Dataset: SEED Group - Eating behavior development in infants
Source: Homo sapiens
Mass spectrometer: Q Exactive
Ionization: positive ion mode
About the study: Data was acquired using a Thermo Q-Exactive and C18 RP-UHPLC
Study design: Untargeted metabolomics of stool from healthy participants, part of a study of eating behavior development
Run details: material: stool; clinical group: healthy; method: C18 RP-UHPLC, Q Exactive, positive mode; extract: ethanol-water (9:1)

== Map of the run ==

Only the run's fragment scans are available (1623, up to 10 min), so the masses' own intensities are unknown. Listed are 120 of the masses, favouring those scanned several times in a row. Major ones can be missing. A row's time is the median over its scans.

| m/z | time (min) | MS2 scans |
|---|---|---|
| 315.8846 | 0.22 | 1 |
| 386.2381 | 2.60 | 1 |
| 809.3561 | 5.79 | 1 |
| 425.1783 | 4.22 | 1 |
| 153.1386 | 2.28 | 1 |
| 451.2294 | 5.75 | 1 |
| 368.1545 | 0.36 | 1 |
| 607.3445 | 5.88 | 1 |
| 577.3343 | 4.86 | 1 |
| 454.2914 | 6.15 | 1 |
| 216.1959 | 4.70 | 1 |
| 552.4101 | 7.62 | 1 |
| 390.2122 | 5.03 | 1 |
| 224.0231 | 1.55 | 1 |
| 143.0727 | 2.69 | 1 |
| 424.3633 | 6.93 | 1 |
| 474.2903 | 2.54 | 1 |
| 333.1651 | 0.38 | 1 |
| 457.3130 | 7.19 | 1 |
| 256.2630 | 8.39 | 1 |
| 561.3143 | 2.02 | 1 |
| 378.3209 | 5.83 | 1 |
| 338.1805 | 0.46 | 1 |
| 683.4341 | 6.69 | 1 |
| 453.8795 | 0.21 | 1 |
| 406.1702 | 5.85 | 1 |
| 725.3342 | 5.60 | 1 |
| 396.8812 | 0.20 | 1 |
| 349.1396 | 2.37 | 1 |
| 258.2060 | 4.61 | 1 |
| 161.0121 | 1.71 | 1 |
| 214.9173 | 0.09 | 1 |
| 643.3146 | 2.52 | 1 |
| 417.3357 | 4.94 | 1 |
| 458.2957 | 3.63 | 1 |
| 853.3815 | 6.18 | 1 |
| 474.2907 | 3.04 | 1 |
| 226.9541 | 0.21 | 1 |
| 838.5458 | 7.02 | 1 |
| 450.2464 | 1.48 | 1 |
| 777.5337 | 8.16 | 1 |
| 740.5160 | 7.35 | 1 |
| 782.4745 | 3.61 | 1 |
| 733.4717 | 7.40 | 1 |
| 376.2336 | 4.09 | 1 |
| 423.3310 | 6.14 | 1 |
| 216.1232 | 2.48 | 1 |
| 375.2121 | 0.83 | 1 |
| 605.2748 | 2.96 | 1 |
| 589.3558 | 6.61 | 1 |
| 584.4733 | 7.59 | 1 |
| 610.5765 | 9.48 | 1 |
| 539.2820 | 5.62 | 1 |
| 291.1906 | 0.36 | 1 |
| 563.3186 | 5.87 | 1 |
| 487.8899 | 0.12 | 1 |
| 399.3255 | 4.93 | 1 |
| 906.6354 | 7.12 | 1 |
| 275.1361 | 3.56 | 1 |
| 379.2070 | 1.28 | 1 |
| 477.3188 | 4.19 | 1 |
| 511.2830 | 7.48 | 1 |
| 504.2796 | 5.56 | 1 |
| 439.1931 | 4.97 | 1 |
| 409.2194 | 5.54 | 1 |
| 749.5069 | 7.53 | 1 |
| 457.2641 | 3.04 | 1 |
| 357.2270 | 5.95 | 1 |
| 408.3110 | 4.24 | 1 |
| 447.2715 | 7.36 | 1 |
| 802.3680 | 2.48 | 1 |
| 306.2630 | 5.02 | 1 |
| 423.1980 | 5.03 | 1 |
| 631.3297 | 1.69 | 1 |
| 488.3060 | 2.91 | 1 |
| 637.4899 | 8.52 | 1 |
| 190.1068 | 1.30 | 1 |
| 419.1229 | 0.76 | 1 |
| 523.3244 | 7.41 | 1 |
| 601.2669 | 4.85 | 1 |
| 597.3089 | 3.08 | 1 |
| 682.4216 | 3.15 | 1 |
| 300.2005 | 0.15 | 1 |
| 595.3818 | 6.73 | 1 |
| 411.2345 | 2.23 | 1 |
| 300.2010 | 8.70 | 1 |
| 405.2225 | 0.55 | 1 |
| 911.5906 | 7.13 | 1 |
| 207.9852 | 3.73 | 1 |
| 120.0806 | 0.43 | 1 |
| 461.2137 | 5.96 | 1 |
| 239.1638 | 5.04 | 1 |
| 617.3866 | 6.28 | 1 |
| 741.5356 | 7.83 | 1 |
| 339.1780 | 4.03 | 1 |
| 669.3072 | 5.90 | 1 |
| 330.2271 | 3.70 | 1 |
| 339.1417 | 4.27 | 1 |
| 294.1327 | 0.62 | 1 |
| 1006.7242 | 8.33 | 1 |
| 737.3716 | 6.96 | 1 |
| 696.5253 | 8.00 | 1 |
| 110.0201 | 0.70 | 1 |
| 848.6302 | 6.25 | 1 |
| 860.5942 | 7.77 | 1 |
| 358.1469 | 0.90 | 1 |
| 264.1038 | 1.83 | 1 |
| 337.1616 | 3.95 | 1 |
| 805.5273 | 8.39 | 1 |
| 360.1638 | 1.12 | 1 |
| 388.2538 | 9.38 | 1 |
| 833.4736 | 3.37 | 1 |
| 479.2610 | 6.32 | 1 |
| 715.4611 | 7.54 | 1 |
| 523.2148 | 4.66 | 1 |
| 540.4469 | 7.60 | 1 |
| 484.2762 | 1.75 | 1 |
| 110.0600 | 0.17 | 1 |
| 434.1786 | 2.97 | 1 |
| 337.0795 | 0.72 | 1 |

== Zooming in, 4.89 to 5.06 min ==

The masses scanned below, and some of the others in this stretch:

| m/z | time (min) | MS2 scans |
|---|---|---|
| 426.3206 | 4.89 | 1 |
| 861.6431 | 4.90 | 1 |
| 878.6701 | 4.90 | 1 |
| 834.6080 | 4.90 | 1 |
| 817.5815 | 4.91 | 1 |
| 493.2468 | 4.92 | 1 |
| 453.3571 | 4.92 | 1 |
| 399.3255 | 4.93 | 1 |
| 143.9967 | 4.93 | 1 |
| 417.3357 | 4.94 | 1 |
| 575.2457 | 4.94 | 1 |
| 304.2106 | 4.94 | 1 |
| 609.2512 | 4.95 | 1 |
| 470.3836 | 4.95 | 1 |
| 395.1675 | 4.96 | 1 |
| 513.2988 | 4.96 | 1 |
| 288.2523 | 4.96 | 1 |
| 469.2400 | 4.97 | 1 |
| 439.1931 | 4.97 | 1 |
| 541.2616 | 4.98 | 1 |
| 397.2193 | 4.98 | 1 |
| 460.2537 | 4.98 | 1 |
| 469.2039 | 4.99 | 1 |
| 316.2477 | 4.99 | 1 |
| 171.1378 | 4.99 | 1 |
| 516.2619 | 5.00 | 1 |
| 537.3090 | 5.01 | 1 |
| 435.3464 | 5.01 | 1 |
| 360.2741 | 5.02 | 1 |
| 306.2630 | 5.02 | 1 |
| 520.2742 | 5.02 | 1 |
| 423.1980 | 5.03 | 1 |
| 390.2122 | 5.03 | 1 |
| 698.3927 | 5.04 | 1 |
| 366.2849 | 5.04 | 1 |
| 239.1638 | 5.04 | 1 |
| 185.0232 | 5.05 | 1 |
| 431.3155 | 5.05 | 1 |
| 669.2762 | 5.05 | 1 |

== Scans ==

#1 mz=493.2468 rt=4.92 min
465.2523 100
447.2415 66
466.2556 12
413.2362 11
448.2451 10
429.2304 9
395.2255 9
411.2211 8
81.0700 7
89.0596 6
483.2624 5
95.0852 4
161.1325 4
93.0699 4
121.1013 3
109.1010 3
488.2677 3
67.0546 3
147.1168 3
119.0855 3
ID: Neutral losses: CO to 465.2523, CH2O2 to 447.2415. Fragments with one fitting formula: 89.0596 C4H9O2+, 81.0700 C6H9+. Tentative formulas, best first: C24H37N4O5S+, score 0.08.

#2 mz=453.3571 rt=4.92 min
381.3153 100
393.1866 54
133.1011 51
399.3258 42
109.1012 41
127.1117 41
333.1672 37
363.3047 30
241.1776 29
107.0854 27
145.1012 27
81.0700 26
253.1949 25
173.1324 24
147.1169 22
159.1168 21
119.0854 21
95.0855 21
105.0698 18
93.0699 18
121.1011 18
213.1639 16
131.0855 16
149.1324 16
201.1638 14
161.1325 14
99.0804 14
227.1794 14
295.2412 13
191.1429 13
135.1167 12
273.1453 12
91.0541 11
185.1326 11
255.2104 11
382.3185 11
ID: Ion formula C27H49O5+; adduct and structure open. Confidence 1.00. Class: Steroids and steroid derivatives.
Fragment ions: 399.3258: C27H43O2+ loss of 3 H2O | 381.3153: C27H41O+ | 363.3047: C27H39+ | 227.1794: C17H23+ | 213.1639: C16H21+ | 201.1638: C15H21+ | 191.1429: C13H19O+ | 185.1326: C14H17+ | 173.1324: C13H17+ | 161.1325: C12H17+ | 159.1168: C12H15+ | 149.1324: C11H17+ | 147.1169: C11H15+ | 145.1012: C11H13+ | 135.1167: C10H15+ | 131.0855: C10H11+ | 127.1117: C8H15O+ | 121.1011: C9H13+ | 119.0854: C9H11+ | 109.1012: C8H13+ | 107.0854: C8H11+ | 105.0698: C8H9+ | 99.0804: C6H11O+ | 95.0855: C7H11+ | 93.0699: C7H9+ | 91.0541: C7H7+ | 81.0700: C6H9+

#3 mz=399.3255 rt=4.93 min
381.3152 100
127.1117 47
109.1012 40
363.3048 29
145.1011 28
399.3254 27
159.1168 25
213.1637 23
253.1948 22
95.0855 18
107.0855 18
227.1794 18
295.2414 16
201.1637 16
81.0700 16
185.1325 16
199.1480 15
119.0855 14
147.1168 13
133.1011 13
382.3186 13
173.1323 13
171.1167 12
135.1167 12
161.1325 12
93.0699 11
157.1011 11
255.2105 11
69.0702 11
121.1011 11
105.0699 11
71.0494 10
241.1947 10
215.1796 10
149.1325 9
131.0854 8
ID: Ion formula C27H43O2+; adduct and structure open. Confidence 1.00. Class: Steroids and steroid derivatives.
Fragment ions: 399.3254: C27H43O2+ precursor | 381.3152: C27H41O+ loss of H2O | 363.3048: C27H39+ loss of 2 H2O | 295.2414: C22H31+ loss of C5H12O2 | 255.2105: C19H27+ loss of C8H16O2 | 253.1948: C19H25+ loss of C8H18O2 | 241.1947: C18H25+ loss of C9H18O2 | 227.1794: C17H23+ loss of C10H20O2 | 215.1796: C16H23+ loss of C11H20O2 | 213.1637: C16H21+ loss of C11H22O2 | 201.1637: C15H21+ loss of C12H22O2 | 199.1480: C15H19+ | 185.1325: C14H17+ | 173.1323: C13H17+ | 171.1167: C13H15+ | 161.1325: C12H17+ | 159.1168: C12H15+ | 157.1011: C12H13+ | 149.1325: C11H17+ | 147.1168: C11H15+ | 145.1011: C11H13+ | 135.1167: C10H15+ | 131.0854: C10H11+ | 127.1117: C8H15O+ | 121.1011: C9H13+ | 119.0855: C9H11+ | 109.1012: C8H13+ | 107.0855: C8H11+ | 105.0699: C8H9+ | 95.0855: C7H11+ | 93.0699: C7H9+ | 81.0700: C6H9+ | 71.0494: C4H7O+ | 69.0702: C5H9+

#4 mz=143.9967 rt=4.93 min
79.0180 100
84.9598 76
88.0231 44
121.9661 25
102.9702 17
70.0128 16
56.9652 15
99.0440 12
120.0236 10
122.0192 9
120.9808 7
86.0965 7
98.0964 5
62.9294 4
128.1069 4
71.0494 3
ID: Fragments with one fitting formula: 79.0180 C5H3O+.

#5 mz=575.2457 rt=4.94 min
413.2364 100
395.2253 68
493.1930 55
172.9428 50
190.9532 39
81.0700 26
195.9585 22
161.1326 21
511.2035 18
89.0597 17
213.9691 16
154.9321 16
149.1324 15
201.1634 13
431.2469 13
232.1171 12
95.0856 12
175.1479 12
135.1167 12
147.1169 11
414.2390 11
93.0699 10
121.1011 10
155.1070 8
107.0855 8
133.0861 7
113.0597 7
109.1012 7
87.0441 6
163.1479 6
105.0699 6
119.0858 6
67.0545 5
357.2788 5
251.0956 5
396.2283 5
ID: Fragments with one fitting formula: 163.1479 C12H19+, 161.1326 C12H17+, 155.1070 C9H15O2+, 149.1324 C11H17+, 147.1169 C11H15+, 135.1167 C10H15+, 121.1011 C9H13+, 119.0858 C9H11+, 113.0597 C6H9O2+, 109.1012 C8H13+, 107.0855 C8H11+, 105.0699 C8H9+, 95.0856 C7H11+, 93.0699 C7H9+, 89.0597 C4H9O2+, 87.0441 C4H7O2+, 81.0700 C6H9+, 67.0545 C5H7+.

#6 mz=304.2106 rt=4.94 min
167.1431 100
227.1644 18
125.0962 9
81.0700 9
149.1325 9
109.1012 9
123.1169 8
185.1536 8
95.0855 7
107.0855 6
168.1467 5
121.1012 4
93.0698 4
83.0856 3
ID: Ion C15H30NO5+, likely [M+NH4]+ of C15H26O5; structure open. Confidence 0.81.
Fragment ions: 227.1644: C13H23O3+ loss of C2H7NO2 | 185.1536: C11H21O2+ loss of C4H9NO3 | 167.1431: C11H19O+ loss of C4H11NO4 | 149.1325: C11H17+ | 125.0962: C8H13O+ loss of C7H17NO4 | 123.1169: C9H15+ loss of C6H15NO5 | 121.1012: C9H13+ | 109.1012: C8H13+ loss of C7H17NO5 | 107.0855: C8H11+ | 95.0855: C7H11+ | 81.0700: C6H9+

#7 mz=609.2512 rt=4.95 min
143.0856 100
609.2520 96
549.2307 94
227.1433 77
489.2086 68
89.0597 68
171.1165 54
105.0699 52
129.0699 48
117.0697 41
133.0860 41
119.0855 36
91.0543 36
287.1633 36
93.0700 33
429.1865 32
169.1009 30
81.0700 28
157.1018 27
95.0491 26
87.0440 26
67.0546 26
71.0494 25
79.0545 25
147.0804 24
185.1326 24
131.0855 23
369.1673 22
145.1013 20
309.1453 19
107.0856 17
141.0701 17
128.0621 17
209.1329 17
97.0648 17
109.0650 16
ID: Ion C28H42NaO13+, likely [M+Na]+ of C28H42O13; structure open. Confidence 0.82.
Fragment ions: 609.2520: C28H42NaO13+ precursor | 549.2307: C26H38NaO11+ loss of C2H4O2 | 489.2086: C24H34NaO9+ loss of C4H8O4 | 369.1673: C20H26NaO5+ | 309.1453: C18H22NaO3+ | 287.1633: C18H23O3+ | 227.1433: C16H19O+ | 209.1329: C16H17+ | 185.1326: C14H17+ | 171.1165: C13H15+ | 169.1009: C13H13+ | 157.1018: C12H13+ | 147.0804: C10H11O+ | 145.1013: C11H13+ | 143.0856: C11H11+ | 141.0701: C11H9+ | 131.0855: C10H11+ | 129.0699: C10H9+ | 128.0621: C10H8+• | 119.0855: C9H11+ | 117.0697: C9H9+ | 109.0650: C7H9O+ | 107.0856: C8H11+ | 105.0699: C8H9+ | 97.0648: C6H9O+ | 95.0491: C6H7O+ | 93.0700: C7H9+ | 91.0543: C7H7+ | 89.0597: C4H9O2+ | 87.0440: C4H7O2+ | 81.0700: C6H9+ | 79.0545: C6H7+ | 71.0494: C4H7O+ | 67.0546: C5H7+

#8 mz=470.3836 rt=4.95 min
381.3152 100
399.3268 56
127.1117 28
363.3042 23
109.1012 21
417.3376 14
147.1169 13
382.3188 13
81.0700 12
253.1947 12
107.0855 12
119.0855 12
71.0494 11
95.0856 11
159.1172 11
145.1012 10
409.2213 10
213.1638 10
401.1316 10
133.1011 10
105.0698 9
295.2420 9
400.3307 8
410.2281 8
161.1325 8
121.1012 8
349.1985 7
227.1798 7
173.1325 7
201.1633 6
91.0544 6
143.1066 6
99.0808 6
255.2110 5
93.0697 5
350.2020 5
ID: Ion C27H52NO5+, likely [M+NH4]+ of C27H48O5; structure open. Confidence 0.96. Class: Steroids and steroid derivatives.
Candidates for C27H48O5 [M+NH4]+, with the chance of each: 5beta-Bufol, CC(CCCC(C)(O)CO)C1CCC2C3C(O)CC4CC(O)CCC4(C)C3CC(O)C12C, p=14% | 5b-Cholestane-3a,7a,12a,24,25-pentol, CC(CCC(O)C(C)(C)O)C1CCC2C3C(O)CC4CC(O)CCC4(C)C3CC(O)C12C, p=8% | 5b-Cholestane-3a,7a,12a,23R,25-pentol, CC(CC(O)CC(C)(C)O)C1CCC2C3C(O)CC4CC(O)CCC4(C)C3CC(O)C12C, p=5% | 5beta-cholestane-3alpha,7alpha,12alpha,24,26-pentol, CC(CO)C(O)CCC(C)C1CCC2C3C(O)CC4CC(O)CCC4(C)C3CC(O)C12C, p=4% | not listed, p=69%
Fragment ions: 417.3376: C27H45O3+ loss of 2 H2O + NH3 | 399.3268: C27H43O2+ | 381.3152: C27H41O+ | 255.2110: C19H27+ | 253.1947: C19H25+ | 227.1798: C17H23+ | 213.1638: C16H21+ | 201.1633: C15H21+ | 173.1325: C13H17+ | 161.1325: C12H17+ | 159.1172: C12H15+ | 147.1169: C11H15+ | 145.1012: C11H13+ | 143.1066: C8H15O2+ | 127.1117: C8H15O+ | 121.1012: C9H13+ | 119.0855: C9H11+ | 109.1012: C8H13+ | 107.0855: C8H11+ | 105.0698: C8H9+ | 99.0808: C6H11O+ | 95.0856: C7H11+ | 93.0697: C7H9+ | 91.0544: C7H7+ | 81.0700: C6H9+ | 71.0494: C4H7O+

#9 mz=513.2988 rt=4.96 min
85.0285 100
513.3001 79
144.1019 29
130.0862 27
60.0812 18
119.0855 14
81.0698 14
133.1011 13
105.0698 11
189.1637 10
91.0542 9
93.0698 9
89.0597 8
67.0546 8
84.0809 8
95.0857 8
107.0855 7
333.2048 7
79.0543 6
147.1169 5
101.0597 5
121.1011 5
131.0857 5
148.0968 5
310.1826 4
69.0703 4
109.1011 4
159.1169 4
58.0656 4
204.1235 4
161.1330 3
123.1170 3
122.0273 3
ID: Tentative formulas, best first: C26H45N2O6S+, score 0.60. If C26H45N2O6S+: peaks explained: 333.2048 C20H29O4+, 310.1826 C17H28NO2S+, 189.1637 C14H21+, 148.0968 C6H14NO3+, 147.1169 C11H15+, 144.1019 C7H14NO2+, 131.0857 C10H11+, 130.0862 C6H12NO2+, 121.1011 C9H13+, 119.0855 C9H11+, 107.0855 C8H11+, 105.0698 C8H9+, 101.0597 C5H9O2+, 95.0857 C7H11+, 93.0698 C7H9+, 91.0542 C7H7+, 85.0285 C4H5O2+, 84.0809 C5H10N+, 81.0698 C6H9+, 79.0543 C6H7+, 67.0546 C5H7+, 60.0812 C3H10N+.

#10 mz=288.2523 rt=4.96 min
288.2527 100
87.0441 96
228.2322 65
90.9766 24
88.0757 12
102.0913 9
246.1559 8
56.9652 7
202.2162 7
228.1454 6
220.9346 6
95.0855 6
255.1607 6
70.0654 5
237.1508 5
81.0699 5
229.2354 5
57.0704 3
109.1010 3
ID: Ion C16H34NO3+, likely [M+H]+ of C16H33NO3; structure open. Confidence 0.91.
Candidates for C16H33NO3 [M+H]+, with the chance of each: CCCCCCCCCCN(CCO)CCOC(C)=O (in silico), p=20% | not listed, p=80%
Fragment ions: 288.2527: C16H34NO3+ precursor | 228.2322: C14H30NO+ loss of C2H4O2 | 202.2162: C12H28NO+ loss of C4H6O2 | 102.0913: C5H12NO+ loss of C11H22O2 | 95.0855: C7H11+ | 88.0757: C4H10NO+ | 87.0441: C4H7O2+ | 81.0699: C6H9+ | 70.0654: C4H8N+

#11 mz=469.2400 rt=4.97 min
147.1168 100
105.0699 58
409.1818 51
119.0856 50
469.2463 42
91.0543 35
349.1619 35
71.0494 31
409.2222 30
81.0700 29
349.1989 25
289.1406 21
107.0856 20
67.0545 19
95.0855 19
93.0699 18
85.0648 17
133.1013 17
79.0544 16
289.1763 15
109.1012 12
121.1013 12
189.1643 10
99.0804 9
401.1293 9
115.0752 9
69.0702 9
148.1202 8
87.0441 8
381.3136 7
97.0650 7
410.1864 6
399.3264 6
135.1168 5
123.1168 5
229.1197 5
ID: Neutral losses: C6H12O6 to 289.1763. Fragments with one fitting formula: 147.1168 C11H15+, 135.1168 C10H15+, 123.1168 C9H15+, 121.1013 C9H13+, 119.0856 C9H11+, 115.0752 C6H11O2+, 109.1012 C8H13+, 107.0856 C8H11+, 105.0699 C8H9+, 99.0804 C6H11O+, 97.0650 C6H9O+, 95.0855 C7H11+, 93.0699 C7H9+, 91.0543 C7H7+, 87.0441 C4H7O2+, 85.0648 C5H9O+, 81.0700 C6H9+, 79.0544 C6H7+, 71.0494 C4H7O+, 69.0702 C5H9+, 67.0545 C5H7+. Tentative formulas, best first: C22H38NaO9+, score 0.26.

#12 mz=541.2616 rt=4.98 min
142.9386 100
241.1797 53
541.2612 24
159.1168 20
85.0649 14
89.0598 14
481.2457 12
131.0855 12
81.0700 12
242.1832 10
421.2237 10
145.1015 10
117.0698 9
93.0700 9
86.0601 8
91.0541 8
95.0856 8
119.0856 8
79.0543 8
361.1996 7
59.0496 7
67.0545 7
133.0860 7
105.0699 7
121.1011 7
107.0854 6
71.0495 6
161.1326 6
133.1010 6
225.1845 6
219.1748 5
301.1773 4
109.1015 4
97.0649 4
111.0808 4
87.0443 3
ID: Tentative composition C27H41O11+. A better scan would help confirm this.

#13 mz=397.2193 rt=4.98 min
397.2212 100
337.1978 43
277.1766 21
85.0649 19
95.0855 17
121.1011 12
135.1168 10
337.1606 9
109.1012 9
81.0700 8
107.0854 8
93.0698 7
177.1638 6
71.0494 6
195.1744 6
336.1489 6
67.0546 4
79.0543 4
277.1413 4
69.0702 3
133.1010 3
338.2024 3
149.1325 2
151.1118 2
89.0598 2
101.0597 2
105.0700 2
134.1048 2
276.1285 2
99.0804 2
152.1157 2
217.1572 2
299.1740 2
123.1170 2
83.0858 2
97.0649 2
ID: Ion C19H34NaO7+, likely [M+Na]+ of C19H34O7; structure open. Confidence 0.94.
Fragment ions: 397.2212: C19H34NaO7+ precursor | 337.1978: C17H30NaO5+ loss of C2H4O2 | 277.1766: C15H26NaO3+ loss of C4H8O4 | 277.1413: C14H22NaO4+ loss of C5H12O3 | 217.1572: C13H22NaO+ loss of C6H12O6 | 195.1744: C13H23O+ | 177.1638: C13H21+ | 151.1118: C10H15O+ | 149.1325: C11H17+ | 135.1168: C10H15+ | 123.1170: C9H15+ | 121.1011: C9H13+ | 109.1012: C8H13+ | 107.0854: C8H11+ | 105.0700: C8H9+ | 101.0597: C5H9O2+ | 99.0804: C6H11O+ | 97.0649: C6H9O+ | 95.0855: C7H11+ | 93.0698: C7H9+ | 89.0598: C4H9O2+ | 85.0649: C5H9O+ | 83.0858: C6H11+ | 81.0700: C6H9+ | 79.0543: C6H7+ | 71.0494: C4H7O+ | 69.0702: C5H9+ | 67.0546: C5H7+

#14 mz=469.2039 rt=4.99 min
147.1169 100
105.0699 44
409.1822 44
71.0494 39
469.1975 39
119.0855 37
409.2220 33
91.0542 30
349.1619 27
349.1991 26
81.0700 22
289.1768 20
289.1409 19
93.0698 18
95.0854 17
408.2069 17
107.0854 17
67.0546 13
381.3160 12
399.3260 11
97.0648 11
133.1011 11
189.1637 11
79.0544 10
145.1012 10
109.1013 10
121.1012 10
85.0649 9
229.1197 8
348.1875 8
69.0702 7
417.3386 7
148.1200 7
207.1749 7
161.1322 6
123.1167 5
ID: Ion C21H34NaO10+, likely [M+Na]+ of C21H34O10; structure open. Confidence 0.88. Class: Carboxylic acids and derivatives.
Fragment ions: 409.1822: C19H30NaO8+ loss of C2H4O2 | 349.1991: C18H30NaO5+ loss of C3H4O5 | 349.1619: C17H26NaO6+ loss of C4H8O4 | 289.1768: C16H26NaO3+ loss of C5H8O7 | 289.1409: C15H22NaO4+ loss of C6H12O6 | 229.1197: C13H18NaO2+ | 207.1749: C14H23O+ | 189.1637: C14H21+ | 161.1322: C12H17+ | 147.1169: C11H15+ | 145.1012: C11H13+ | 123.1167: C9H15+ | 121.1012: C9H13+ | 119.0855: C9H11+ | 109.1013: C8H13+ | 107.0854: C8H11+ | 105.0699: C8H9+ | 97.0648: C6H9O+ | 95.0854: C7H11+ | 93.0698: C7H9+ | 91.0542: C7H7+ | 85.0649: C5H9O+ | 81.0700: C6H9+ | 79.0544: C6H7+ | 71.0494: C4H7O+ | 69.0702: C5H9+ | 67.0546: C5H7+

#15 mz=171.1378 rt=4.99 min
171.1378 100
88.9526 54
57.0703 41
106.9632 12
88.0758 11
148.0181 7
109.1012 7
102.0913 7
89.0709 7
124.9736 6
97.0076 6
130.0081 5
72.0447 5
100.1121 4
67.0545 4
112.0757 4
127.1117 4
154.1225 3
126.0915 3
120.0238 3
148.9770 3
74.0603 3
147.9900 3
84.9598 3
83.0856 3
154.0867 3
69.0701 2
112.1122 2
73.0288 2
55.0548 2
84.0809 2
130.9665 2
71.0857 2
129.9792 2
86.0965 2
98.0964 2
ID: Ion formula C10H19O2+; adduct and structure open.

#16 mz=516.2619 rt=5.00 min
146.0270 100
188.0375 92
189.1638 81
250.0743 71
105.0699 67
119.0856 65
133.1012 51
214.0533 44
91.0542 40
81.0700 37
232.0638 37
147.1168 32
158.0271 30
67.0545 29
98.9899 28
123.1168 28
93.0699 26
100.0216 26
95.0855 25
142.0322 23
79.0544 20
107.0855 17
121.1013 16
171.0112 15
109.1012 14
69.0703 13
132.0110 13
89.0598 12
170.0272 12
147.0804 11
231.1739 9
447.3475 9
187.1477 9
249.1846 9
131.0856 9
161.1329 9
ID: Tentative composition C25H42NO8S+. Confidence 0.63.
Fragment ions: 250.0743: C9H16NO5S+ | 249.1846: C16H25O2+ | 232.0638: C9H14NO4S+ | 231.1739: C16H23O+ | 214.0533: C9H12NO3S+ | 189.1638: C14H21+ | 188.0375: C7H10NO3S+ | 187.1477: C14H19+ | 171.0112: C7H7O3S+ | 170.0272: C7H8NO2S+ | 161.1329: C12H17+ | 158.0271: C6H8NO2S+ | 147.1168: C11H15+ | 147.0804: C10H11O+ | 146.0270: C5H8NO2S+ | 142.0322: C6H8NOS+ | 132.0110: C4H6NO2S+ | 131.0856: C10H11+ | 123.1168: C9H15+ | 121.1013: C9H13+ | 119.0856: C9H11+ | 109.1012: C8H13+ | 107.0855: C8H11+ | 105.0699: C8H9+ | 100.0216: C4H6NS+ | 98.9899: C4H3OS+ | 95.0855: C7H11+ | 93.0699: C7H9+ | 91.0542: C7H7+ | 89.0598: C4H9O2+ | 81.0700: C6H9+ | 79.0544: C6H7+ | 69.0703: C5H9+ | 67.0545: C5H7+

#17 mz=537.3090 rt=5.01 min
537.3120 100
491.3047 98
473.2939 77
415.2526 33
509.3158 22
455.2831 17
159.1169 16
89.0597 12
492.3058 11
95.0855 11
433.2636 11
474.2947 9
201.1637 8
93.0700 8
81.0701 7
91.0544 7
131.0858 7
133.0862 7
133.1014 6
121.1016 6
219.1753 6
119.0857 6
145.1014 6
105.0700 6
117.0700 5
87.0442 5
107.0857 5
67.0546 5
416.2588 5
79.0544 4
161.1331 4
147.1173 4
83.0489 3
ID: Neutral losses: CO to 509.3158, CH2O2 to 491.3047, CH2O2 + H2O to 473.2939. Fragments with one fitting formula: 159.1169 C12H15+, 145.1014 C11H13+, 131.0858 C10H11+, 121.1016 C9H13+, 119.0857 C9H11+, 117.0700 C9H9+, 105.0700 C8H9+, 95.0855 C7H11+, 93.0700 C7H9+, 91.0544 C7H7+, 89.0597 C4H9O2+, 81.0701 C6H9+. Tentative formulas, best first: C27H45N4O5S+, score 0.15.

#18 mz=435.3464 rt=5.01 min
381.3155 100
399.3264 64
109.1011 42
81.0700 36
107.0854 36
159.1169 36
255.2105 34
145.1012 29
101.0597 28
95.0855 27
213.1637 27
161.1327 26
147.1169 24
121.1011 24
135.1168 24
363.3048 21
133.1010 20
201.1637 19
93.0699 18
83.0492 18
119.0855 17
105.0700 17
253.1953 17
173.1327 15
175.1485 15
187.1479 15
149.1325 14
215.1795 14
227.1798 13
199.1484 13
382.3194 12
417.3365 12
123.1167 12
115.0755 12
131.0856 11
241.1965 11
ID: Elutes with scan 8, and together they fit one molecule, C27H48O5, as [M+NH4]+ there and [M+H-H2O]+ here. That would make the ion C27H47O4+.
Fragment ions: 417.3365: C27H45O3+ loss of H2O | 399.3264: C27H43O2+ loss of 2 H2O | 381.3155: C27H41O+ loss of 3 H2O | 363.3048: C27H39+ | 227.1798: C17H23+ | 215.1795: C16H23+ | 213.1637: C16H21+ | 201.1637: C15H21+ | 199.1484: C15H19+ | 187.1479: C14H19+ | 175.1485: C13H19+ | 173.1327: C13H17+ | 161.1327: C12H17+ | 159.1169: C12H15+ | 149.1325: C11H17+ | 147.1169: C11H15+ | 145.1012: C11H13+ | 135.1168: C10H15+ | 131.0856: C10H11+ | 123.1167: C9H15+ | 121.1011: C9H13+ | 119.0855: C9H11+ | 115.0755: C6H11O2+ | 109.1011: C8H13+ | 107.0854: C8H11+ | 105.0700: C8H9+ | 101.0597: C5H9O2+ | 95.0855: C7H11+ | 93.0699: C7H9+ | 83.0492: C5H7O+ | 81.0700: C6H9+

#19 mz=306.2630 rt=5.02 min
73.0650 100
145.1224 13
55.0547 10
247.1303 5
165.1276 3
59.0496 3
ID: Tentative composition C16H36NO4+. Confidence 0.66.
Candidates for C16H32O4 [M+NH4]+, with the chance of each: 1,6,11,16-tetraoxacycloicosane, C1CCOCCCCOCCCCOCCCCOC1, p=18% | not listed, p=82%
Fragment ions: 145.1224: C8H17O2+ loss of C8H19NO2 | 73.0650: C4H9O+ | 55.0547: C4H7+

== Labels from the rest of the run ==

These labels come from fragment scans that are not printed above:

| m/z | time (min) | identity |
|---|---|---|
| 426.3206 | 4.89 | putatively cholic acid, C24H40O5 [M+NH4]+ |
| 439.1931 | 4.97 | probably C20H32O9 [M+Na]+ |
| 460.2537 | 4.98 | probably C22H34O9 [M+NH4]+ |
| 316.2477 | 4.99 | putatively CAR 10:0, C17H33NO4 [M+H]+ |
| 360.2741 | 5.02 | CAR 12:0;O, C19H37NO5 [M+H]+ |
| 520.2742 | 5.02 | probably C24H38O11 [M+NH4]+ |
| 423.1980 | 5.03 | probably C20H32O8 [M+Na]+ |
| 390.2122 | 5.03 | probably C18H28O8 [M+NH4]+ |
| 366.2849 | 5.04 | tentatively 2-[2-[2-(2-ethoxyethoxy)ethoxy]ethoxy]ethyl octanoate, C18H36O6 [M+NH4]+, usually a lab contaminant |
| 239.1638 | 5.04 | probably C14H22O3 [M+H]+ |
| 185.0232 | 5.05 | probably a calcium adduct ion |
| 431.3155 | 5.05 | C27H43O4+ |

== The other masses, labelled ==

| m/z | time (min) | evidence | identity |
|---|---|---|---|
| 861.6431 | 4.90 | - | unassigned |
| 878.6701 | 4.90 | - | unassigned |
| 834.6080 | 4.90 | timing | probably [2M+NH4]+ of the molecule that gives 426.3206 (putatively cholic acid) |
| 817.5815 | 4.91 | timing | probably [2M+H]+ of the molecule that gives 426.3206 (putatively cholic acid) |
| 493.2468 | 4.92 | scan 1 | unassigned |
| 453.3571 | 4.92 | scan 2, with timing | probably [M+H]+ of the molecule that gives 470.3836 (C27H48O5) |
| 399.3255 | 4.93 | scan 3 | C27H43O2+ |
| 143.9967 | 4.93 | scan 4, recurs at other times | unassigned (perhaps background, or a peak's tail) |
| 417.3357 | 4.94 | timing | probably [M+H-2H2O]+ of the molecule that gives 470.3836 (C27H48O5) |
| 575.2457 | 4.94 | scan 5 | unassigned |
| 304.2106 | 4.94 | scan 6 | probably C15H26O5 [M+NH4]+ |
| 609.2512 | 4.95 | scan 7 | probably C28H42O13 [M+Na]+ |
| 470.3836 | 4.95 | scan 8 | probably C27H48O5 [M+NH4]+ |
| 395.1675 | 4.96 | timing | probably [M+Na]+ of the molecule that gives 390.2122 (C18H28O8) |
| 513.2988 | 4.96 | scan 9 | unassigned |
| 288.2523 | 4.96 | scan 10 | probably C16H33NO3 [M+H]+ |
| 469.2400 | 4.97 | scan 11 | unassigned |
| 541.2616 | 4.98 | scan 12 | tentatively C27H41O11+ |
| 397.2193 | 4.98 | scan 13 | probably C19H34O7 [M+Na]+ |
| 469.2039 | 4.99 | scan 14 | probably C21H34O10 [M+Na]+ |
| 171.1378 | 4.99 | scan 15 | probably C10H19O2+ |
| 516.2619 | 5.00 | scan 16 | tentatively C25H42NO8S+ |
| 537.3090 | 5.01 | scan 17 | unassigned |
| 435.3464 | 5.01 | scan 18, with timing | probably [M+H-H2O]+ of the molecule that gives 470.3836 (C27H48O5) |
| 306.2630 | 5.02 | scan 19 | tentatively C16H36NO4+ |
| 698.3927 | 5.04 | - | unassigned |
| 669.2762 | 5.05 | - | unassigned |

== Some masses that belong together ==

- At 4.89 min, 3 masses probably come from one molecule, putatively cholic acid (C24H40O5): 426.3206 [M+NH4]+, 817.5815 [2M+H]+ and 834.6080 [2M+NH4]+.
- At 4.95 min, 4 masses probably come from one molecule, C27H48O5: 470.3836 [M+NH4]+, 453.3571 [M+H]+, 435.3464 [M+H-H2O]+ and 417.3357 [M+H-2H2O]+.
- At 5.03 min, 2 masses probably come from one molecule, C18H28O8: 390.2122 [M+NH4]+ and 395.1675 [M+Na]+.